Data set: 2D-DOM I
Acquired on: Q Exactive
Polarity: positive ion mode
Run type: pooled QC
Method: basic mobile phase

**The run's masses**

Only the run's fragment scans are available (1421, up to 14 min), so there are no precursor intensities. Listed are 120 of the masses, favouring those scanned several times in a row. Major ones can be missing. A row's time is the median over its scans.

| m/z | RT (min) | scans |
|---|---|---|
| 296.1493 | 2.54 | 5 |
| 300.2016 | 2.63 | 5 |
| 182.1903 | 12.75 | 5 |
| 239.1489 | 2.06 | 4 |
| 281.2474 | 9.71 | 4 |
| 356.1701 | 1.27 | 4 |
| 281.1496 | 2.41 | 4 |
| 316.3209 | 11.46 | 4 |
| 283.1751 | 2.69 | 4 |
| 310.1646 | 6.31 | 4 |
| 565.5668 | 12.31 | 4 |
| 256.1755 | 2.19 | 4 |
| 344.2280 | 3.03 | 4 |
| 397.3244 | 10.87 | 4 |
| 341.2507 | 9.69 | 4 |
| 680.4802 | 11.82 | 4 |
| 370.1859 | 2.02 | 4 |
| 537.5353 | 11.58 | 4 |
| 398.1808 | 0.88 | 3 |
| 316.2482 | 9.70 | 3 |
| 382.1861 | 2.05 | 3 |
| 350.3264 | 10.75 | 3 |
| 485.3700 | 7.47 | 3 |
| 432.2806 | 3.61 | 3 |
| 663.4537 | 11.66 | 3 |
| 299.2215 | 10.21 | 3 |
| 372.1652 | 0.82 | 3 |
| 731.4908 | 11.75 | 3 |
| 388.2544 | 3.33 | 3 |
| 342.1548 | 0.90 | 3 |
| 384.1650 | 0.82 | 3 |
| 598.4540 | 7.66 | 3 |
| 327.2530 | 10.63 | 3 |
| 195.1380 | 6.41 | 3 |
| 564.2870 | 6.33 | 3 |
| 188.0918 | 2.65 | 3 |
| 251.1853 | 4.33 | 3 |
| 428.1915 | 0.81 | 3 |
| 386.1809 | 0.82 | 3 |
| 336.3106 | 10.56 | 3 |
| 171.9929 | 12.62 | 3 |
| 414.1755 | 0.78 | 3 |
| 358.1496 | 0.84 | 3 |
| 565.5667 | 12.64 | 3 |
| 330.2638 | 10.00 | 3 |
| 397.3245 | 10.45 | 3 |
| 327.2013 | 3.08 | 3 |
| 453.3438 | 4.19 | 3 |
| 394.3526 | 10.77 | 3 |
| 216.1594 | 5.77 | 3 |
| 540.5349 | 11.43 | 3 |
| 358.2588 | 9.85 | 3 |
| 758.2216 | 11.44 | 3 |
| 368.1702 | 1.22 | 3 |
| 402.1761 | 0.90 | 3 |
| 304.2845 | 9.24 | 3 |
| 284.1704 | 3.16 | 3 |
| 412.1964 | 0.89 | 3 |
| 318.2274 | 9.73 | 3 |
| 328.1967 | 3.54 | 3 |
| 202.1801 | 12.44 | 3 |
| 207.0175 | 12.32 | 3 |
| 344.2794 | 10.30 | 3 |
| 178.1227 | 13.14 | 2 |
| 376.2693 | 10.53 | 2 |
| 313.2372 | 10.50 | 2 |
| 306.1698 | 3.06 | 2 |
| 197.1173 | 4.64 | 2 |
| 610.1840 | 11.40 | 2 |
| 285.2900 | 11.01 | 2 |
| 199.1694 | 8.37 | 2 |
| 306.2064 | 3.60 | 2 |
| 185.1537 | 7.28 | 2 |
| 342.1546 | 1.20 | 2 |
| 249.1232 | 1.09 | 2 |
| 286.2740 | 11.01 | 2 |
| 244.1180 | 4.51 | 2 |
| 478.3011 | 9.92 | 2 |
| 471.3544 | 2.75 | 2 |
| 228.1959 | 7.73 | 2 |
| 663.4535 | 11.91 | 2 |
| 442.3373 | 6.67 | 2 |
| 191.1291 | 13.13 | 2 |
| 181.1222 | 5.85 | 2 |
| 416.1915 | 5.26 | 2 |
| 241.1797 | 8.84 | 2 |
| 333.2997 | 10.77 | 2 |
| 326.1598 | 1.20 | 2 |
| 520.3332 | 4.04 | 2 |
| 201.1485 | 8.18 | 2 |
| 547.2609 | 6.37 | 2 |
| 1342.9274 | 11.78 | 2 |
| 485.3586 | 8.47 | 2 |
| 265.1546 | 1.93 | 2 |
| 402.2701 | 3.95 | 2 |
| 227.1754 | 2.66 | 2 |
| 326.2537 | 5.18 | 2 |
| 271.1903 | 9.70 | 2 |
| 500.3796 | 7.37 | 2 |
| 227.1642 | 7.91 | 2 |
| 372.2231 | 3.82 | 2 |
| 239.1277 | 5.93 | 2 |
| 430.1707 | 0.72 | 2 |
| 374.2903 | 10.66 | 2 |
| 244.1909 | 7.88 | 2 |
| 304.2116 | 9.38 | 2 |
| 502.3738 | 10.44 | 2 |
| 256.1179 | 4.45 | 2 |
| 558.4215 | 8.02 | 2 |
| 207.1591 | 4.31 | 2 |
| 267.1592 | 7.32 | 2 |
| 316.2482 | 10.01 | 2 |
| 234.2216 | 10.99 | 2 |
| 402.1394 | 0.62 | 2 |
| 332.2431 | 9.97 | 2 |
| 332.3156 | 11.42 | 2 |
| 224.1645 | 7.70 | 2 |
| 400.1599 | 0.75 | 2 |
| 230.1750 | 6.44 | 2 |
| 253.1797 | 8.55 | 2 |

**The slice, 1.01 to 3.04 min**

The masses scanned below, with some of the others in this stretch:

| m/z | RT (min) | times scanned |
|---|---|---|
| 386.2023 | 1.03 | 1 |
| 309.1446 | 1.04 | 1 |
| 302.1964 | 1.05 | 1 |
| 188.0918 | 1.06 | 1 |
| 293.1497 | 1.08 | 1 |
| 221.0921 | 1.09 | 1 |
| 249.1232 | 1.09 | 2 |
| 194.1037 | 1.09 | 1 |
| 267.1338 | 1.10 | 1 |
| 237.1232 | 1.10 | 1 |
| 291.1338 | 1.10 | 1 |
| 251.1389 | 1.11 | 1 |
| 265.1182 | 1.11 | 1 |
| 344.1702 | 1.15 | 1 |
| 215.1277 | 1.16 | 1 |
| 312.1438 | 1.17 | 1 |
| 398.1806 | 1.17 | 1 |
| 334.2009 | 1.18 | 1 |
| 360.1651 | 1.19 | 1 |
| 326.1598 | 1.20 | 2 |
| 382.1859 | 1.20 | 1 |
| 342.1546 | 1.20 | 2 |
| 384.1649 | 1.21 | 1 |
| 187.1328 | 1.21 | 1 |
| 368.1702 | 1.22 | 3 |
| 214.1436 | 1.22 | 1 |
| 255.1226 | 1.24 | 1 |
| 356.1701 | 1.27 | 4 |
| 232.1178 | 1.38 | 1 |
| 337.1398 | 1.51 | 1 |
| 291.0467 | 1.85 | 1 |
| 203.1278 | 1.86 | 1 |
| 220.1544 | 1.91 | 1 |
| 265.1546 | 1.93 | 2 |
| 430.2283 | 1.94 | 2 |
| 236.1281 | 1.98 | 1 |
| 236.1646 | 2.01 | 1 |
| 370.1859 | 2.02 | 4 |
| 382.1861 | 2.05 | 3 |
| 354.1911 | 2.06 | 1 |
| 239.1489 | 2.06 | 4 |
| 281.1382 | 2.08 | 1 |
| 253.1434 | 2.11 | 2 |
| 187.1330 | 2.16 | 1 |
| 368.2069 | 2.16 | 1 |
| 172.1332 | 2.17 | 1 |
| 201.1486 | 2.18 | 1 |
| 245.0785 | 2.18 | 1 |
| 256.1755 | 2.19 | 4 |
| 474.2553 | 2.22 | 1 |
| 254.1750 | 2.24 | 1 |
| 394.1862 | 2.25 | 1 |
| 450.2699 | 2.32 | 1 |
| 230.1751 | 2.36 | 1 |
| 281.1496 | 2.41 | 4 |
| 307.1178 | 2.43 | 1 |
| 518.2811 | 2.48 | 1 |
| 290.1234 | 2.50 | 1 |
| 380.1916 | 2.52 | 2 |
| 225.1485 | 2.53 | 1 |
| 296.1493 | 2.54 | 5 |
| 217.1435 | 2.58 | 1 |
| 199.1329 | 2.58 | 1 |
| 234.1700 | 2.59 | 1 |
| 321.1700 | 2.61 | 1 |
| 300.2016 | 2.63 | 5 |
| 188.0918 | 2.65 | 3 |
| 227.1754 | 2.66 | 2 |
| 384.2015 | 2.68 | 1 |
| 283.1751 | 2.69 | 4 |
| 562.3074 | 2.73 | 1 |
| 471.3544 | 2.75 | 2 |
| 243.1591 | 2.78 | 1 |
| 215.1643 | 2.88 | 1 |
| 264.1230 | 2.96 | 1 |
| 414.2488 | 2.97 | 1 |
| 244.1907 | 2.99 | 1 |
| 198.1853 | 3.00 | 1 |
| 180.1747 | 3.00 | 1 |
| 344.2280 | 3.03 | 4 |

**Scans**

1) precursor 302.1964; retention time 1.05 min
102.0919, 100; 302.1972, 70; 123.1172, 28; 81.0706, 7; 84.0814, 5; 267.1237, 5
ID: Tentatively CC1(C)CC(OC(=O)CCC(=O)O)CC(C)(C)N1CCO (C15H27NO5, [M+H]+).
Structure candidates for C15H27NO5 [M+H]+, most likely first:
  64% CC1(C)CC(OC(=O)CCC(=O)O)CC(C)(C)N1CCO
  5% CC1(C)CC(O)CC(C)(C)N1CCOC(=O)CCC(=O)O
  4% CCON1C(C)(C)CC(OC(=O)CCC(=O)O)CC1(C)C
  3% CC(O)N1C(C)(C)CC(OC(=O)CCC(=O)O)CC1(C)C
  24% other

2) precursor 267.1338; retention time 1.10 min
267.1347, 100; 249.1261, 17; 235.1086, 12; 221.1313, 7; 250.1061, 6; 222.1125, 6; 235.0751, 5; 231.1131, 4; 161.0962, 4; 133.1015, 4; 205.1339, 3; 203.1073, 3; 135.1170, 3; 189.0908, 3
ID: Ion formula probably C13H19N2O4+.
Structure candidates for C13H18N2O4 [M+H]+, most likely first:
  32% COc1cc(OC)nc(C2CCCCC2C(=O)O)n1
  68% other

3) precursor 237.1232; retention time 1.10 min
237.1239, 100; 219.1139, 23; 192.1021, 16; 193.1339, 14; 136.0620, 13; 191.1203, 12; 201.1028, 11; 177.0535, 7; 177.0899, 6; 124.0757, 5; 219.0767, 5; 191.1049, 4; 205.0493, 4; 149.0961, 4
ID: Composition C12H17N2O3+; not identified further.

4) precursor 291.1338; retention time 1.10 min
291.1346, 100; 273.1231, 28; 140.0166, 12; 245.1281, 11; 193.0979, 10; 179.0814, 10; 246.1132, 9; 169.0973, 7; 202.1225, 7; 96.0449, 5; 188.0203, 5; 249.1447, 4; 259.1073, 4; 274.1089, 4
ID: Composition C15H19N2O4+; not identified further.

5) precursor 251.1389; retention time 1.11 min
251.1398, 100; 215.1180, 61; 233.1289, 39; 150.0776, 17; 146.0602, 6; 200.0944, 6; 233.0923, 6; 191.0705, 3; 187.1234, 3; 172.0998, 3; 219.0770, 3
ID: Composition C13H19N2O3+; not identified further.

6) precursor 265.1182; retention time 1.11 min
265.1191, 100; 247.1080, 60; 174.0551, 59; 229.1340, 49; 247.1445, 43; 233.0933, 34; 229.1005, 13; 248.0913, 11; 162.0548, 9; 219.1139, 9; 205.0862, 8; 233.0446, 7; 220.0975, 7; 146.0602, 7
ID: Composition C13H17N2O4+; not identified further.

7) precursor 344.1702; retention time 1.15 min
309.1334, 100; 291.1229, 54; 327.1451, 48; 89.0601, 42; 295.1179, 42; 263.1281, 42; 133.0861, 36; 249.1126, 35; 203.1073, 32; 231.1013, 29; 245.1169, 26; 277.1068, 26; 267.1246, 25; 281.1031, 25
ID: C16H26NO7+; most likely C16H22O7 as [M+NH4]+. No structure assigned.

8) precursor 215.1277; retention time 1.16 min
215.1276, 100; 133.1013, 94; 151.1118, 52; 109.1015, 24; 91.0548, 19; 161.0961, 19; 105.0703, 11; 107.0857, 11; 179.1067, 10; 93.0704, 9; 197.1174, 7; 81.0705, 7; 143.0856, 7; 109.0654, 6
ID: Tentatively the lipid FA 11:2;O2 (C11H18O4, [M+H]+).

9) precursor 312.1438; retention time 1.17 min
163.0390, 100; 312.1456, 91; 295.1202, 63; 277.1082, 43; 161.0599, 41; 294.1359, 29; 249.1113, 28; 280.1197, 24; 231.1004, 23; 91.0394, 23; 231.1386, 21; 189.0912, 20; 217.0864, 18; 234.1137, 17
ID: Composition C15H22NO6+; not identified further.

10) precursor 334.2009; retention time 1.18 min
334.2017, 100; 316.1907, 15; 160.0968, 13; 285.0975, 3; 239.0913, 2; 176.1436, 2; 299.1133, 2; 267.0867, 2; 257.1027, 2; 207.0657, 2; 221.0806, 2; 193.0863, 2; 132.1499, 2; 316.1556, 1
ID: C19H28NO4+; most likely C19H27NO4 as [M+H]+. No structure assigned.
Structure candidates for C19H27NO4 [M+H]+, most likely first:
  50% Drotebanol, COc1ccc2c(c1OC)C13CCN(C)C(C2)C1(O)CCC(O)C3
  50% other

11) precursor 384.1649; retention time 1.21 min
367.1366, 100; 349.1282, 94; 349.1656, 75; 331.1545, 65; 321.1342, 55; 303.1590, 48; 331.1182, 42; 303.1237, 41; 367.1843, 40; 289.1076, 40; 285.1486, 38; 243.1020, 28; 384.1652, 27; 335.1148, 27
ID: C18H26NO8+; most likely C18H22O8 as [M+NH4]+. No structure assigned.

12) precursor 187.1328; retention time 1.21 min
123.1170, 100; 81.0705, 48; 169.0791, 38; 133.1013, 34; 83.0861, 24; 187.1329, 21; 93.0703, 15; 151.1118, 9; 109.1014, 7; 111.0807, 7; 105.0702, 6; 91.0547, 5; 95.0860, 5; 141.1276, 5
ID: C10H19O3+; most likely C10H18O3 as [M+H]+. No structure assigned.

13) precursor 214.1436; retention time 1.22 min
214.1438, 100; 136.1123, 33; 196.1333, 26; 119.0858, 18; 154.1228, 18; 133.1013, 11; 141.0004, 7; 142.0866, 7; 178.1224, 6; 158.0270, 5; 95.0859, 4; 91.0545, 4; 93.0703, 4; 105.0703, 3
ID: Composition C11H20NO3+; not identified further.

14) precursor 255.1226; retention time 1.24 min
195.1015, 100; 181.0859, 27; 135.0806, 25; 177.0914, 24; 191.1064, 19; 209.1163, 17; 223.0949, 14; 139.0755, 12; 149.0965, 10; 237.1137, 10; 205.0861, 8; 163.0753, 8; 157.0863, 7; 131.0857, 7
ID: C13H19O5+; most likely C13H18O5 as [M+H]+. No structure assigned.

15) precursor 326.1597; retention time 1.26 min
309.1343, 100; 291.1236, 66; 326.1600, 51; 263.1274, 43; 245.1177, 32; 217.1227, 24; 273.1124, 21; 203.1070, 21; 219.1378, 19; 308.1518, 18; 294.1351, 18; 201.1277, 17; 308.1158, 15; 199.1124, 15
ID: C16H24NO6+; most likely C16H20O6 as [M+NH4]+. No structure assigned.

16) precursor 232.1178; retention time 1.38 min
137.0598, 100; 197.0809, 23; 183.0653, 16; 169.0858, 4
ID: C10H18NO5+; most likely C10H14O5 as [M+NH4]+. No structure assigned.

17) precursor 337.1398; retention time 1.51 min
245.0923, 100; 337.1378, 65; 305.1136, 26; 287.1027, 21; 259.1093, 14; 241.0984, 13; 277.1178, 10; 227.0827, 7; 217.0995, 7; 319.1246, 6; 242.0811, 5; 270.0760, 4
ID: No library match. Ranked ion formulas (unconfirmed): C16H21N2O6+, score 0.47. Losses from the precursor: CH4O to 305.1136.

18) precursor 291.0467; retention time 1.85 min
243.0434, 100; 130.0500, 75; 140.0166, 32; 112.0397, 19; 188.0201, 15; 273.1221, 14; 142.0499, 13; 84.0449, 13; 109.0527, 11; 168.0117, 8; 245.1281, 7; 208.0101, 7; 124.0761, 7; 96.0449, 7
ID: C10H15N2O4S2+; most likely C10H14N2O4S2 as [M+H]+. No structure assigned.

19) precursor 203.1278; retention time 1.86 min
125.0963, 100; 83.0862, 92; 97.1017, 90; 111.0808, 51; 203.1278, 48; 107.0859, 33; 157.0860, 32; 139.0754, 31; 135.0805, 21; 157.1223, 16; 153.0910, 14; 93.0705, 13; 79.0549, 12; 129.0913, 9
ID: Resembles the [M+H]+ spectrum of Azelaic acid (O=C(O)CCCCCCCC(=O)O, m/z 189.1121); the precursor differs by +CH2. That gives C10H18O4 ([M+H]+). Treat the relationship as a lead only.

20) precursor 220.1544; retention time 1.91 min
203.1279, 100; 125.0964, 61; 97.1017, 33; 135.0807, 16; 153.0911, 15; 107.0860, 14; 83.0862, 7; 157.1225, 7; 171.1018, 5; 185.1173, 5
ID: Comes out with scan 19, and together they fit one molecule, C10H18O4, as [M+H]+ there and [M+NH4]+ here. So this ion is probably C10H22NO4+.
Structure candidates for C10H18O4 [M+NH4]+, most likely first:
  23% COC(=O)CCCCCCCC(=O)O
  21% Sebacic acid, O=C(O)CCCCCCCCC(=O)O
  56% other

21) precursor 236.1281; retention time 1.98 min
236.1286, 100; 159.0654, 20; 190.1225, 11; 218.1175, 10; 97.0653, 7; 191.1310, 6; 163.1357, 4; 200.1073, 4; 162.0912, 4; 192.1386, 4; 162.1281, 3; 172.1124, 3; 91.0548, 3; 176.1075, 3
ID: Composition C13H18NO3+; not identified further.

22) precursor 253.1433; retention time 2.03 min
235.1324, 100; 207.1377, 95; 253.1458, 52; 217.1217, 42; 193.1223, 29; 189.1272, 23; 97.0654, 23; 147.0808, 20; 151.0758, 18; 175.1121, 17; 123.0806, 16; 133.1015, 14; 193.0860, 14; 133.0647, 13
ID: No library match. Formula: undetermined. Losses from the precursor: H2O to 235.1324, 2 H2O to 217.1217, CH2O2 to 207.1377, C2H4O2 to 193.1223. Low-mass fragments fit 133.1015 C10H13+, 123.0806 C8H11O+, 97.0654 C6H9O+.

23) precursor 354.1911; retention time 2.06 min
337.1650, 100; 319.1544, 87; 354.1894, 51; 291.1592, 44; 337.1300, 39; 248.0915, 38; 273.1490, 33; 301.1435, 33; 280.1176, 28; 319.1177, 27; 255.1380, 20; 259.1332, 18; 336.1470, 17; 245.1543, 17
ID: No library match. Ranked ion formulas (unconfirmed): C18H28NO6+, score 0.89. The first would be C18H24O6 as [M+NH4]+. Losses from the precursor: NH3 to 337.1650, H2O + NH3 to 319.1544.

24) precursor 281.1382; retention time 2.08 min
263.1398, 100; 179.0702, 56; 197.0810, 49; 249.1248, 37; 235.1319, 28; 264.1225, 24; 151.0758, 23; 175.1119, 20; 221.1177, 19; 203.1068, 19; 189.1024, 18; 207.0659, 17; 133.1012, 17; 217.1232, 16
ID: Composition C15H21O5+; not identified further.

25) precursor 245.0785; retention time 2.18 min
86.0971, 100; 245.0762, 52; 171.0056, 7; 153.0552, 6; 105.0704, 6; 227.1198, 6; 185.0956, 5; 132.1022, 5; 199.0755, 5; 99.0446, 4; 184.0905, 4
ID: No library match. Formula: undetermined. Low-mass fragments fit 153.0552 C8H9O3+, 105.0704 C8H9+, 86.0971 C5H12N+. Commonly read as 86.0971 (leucine or isoleucine immonium), though other structures fit.

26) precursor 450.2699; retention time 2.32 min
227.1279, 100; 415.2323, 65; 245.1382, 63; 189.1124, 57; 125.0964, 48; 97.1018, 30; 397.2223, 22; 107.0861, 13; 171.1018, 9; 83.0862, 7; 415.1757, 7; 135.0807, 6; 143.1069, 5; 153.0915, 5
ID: Ion formula probably C21H40NO9+.

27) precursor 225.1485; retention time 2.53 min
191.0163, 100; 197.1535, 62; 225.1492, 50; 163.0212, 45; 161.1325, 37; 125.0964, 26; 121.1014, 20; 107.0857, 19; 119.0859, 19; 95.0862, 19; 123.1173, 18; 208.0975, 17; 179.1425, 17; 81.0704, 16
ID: Composition C13H21O3+; not identified further.

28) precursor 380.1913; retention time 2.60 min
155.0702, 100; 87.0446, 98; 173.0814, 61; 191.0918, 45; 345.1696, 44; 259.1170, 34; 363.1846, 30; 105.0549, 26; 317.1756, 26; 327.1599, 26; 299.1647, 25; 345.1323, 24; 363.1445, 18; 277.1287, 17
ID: C16H30NO9+; most likely C16H26O9 as [M+NH4]+. No structure assigned. A better scan would help confirm this.

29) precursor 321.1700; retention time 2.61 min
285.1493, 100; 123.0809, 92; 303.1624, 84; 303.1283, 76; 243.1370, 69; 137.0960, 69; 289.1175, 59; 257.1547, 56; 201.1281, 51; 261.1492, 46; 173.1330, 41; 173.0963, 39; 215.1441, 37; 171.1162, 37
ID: C18H25O5+; most likely C18H24O5 as [M+H]+. No structure assigned.

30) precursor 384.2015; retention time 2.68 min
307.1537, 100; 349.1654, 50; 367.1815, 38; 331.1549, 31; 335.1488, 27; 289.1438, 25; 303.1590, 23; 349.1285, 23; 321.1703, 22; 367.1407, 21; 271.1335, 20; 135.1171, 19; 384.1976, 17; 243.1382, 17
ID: C19H30NO7+; most likely C19H26O7 as [M+NH4]+. No structure assigned.

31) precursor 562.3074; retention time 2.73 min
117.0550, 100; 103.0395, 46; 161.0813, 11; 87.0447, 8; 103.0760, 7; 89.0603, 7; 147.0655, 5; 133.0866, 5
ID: Tentatively COC(=O)COCCOCCOCCOCCOCCOCCOCCOCCOCCOCC(=O)O (C23H44O14, [M+NH4]+). Class: Carboxylic acids and derivatives.
Structure candidates for C23H44O14 [M+NH4]+, most likely first:
  63% COC(=O)COCCOCCOCCOCCOCCOCCOCCOCCOCCOCC(=O)O
  37% other

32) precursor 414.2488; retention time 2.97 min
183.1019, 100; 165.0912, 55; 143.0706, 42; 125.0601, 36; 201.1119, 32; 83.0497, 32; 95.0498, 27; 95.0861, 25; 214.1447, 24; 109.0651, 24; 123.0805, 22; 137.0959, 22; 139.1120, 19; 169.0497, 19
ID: C21H36NO7+; most likely C21H35NO7 as [M+H]+. No structure assigned.

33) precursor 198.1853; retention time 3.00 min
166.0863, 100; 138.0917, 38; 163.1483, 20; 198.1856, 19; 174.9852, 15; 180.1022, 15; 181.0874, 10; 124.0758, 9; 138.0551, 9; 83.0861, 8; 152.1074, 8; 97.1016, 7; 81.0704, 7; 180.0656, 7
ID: Ion formula probably C12H24NO+. Much of the strong signal is not assigned to this ion.

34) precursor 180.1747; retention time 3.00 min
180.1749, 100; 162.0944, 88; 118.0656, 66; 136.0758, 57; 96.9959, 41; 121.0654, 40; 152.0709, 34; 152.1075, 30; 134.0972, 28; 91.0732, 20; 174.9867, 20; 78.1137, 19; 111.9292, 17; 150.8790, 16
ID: Ion formula probably C12H22N+. Another ion of the same compound would help confirm this.

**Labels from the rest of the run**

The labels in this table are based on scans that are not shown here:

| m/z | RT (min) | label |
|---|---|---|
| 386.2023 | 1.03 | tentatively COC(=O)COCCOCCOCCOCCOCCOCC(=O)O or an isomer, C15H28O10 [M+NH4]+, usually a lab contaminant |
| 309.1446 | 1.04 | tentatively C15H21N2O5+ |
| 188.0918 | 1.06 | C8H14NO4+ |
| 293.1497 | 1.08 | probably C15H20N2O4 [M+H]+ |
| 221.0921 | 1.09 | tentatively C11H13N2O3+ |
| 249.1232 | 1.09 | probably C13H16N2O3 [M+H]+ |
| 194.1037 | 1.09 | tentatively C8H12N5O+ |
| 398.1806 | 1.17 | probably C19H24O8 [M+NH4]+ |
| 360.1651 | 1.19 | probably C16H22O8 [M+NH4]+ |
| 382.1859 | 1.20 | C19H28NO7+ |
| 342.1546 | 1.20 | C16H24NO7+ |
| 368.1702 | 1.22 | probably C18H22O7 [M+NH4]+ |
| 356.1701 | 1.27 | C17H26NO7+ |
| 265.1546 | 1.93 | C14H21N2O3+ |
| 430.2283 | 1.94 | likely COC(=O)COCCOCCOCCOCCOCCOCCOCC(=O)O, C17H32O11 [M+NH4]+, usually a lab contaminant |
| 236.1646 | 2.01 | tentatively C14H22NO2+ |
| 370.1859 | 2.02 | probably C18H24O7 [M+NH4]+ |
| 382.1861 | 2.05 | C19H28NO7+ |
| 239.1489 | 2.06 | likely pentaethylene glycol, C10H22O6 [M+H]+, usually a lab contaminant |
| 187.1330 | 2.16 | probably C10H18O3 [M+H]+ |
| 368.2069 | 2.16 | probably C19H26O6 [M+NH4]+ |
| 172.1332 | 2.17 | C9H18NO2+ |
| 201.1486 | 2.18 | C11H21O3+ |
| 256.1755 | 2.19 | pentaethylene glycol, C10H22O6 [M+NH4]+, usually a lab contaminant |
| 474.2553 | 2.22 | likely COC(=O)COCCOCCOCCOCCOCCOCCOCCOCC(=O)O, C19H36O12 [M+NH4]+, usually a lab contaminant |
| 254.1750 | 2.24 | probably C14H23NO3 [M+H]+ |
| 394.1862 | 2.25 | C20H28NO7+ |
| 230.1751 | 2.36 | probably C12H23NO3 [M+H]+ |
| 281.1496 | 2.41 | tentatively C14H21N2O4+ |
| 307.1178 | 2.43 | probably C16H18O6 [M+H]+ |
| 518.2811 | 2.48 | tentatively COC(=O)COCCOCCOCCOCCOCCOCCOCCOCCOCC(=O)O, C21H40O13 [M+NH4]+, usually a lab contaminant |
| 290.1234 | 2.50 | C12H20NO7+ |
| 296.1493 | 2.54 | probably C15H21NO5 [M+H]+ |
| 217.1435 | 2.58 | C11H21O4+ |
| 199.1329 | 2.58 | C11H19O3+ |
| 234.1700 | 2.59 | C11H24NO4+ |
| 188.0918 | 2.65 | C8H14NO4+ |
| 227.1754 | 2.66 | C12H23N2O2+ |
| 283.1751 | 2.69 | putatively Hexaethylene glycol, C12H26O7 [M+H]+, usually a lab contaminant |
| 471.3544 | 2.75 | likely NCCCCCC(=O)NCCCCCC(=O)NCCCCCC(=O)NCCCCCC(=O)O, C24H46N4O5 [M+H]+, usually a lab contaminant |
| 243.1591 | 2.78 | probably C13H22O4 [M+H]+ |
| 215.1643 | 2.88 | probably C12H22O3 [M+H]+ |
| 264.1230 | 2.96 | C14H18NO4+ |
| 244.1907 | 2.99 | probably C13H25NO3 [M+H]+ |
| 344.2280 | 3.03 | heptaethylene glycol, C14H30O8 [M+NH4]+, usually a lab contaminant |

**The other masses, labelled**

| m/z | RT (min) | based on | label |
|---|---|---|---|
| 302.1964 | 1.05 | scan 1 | tentatively CC1(C)CC(OC(=O)CCC(=O)O)CC(C)(C)N1CCO, C15H27NO5 [M+H]+, usually a lab contaminant |
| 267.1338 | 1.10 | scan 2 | tentatively C13H19N2O4+ |
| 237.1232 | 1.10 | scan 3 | C12H17N2O3+ |
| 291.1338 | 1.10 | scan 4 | C15H19N2O4+ |
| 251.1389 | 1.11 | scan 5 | C13H19N2O3+ |
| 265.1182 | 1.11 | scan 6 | C13H17N2O4+ |
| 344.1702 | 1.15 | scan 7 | probably C16H22O7 [M+NH4]+ |
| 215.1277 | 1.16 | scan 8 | tentatively FA 11:2;O2, C11H18O4 [M+H]+ |
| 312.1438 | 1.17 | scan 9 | C15H22NO6+ |
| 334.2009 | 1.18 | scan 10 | probably C19H27NO4 [M+H]+ |
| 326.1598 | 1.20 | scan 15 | probably C16H20O6 [M+NH4]+ |
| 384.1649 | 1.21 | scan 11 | probably C18H22O8 [M+NH4]+ |
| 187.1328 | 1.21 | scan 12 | probably C10H18O3 [M+H]+ |
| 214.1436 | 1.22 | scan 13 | C11H20NO3+ |
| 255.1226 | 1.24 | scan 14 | probably C13H18O5 [M+H]+ |
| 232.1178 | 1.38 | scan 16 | probably C10H14O5 [M+NH4]+ |
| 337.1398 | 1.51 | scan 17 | unlabelled |
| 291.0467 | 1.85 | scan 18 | probably C10H14N2O4S2 [M+H]+ |
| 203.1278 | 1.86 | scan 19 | probably C10H18O4 [M+H]+ |
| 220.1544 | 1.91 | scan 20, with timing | probably [M+NH4]+ of the molecule that gives 203.1278 (C10H18O4) |
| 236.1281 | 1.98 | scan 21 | C13H18NO3+ |
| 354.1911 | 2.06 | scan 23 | unlabelled |
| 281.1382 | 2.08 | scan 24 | C15H21O5+ |
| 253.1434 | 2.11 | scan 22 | unlabelled |
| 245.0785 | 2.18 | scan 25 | unlabelled |
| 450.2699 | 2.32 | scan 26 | tentatively C21H40NO9+ |
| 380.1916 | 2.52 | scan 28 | probably C16H26O9 [M+NH4]+ |
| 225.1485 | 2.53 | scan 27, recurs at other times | C13H21O3+ (perhaps background, or a peak's tail) |
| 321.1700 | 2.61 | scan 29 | probably C18H24O5 [M+H]+ |
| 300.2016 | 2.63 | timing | probably [M+NH4]+ of the molecule that gives 283.1751 (putatively Hexaethylene glycol), usually a lab contaminant |
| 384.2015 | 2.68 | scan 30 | probably C19H26O7 [M+NH4]+ |
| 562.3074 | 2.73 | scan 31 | tentatively COC(=O)COCCOCCOCCOCCOCCOCCOCCOCCOCCOCC(=O)O, C23H44O14 [M+NH4]+, usually a lab contaminant |
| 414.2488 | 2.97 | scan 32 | probably C21H35NO7 [M+H]+ |
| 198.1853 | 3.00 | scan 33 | tentatively C12H24NO+ (the spectrum may be mixed) |
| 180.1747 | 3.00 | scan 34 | tentatively C12H22N+ |

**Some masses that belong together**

- At 1.86 min, 2 masses probably come from one molecule, C10H18O4: 203.1278 [M+H]+ and 220.1544 [M+NH4]+.
- At 2.69 min, 2 masses probably come from one molecule, putatively Hexaethylene glycol (C12H26O7), usually a lab contaminant: 283.1751 [M+H]+ and 300.2016 [M+NH4]+.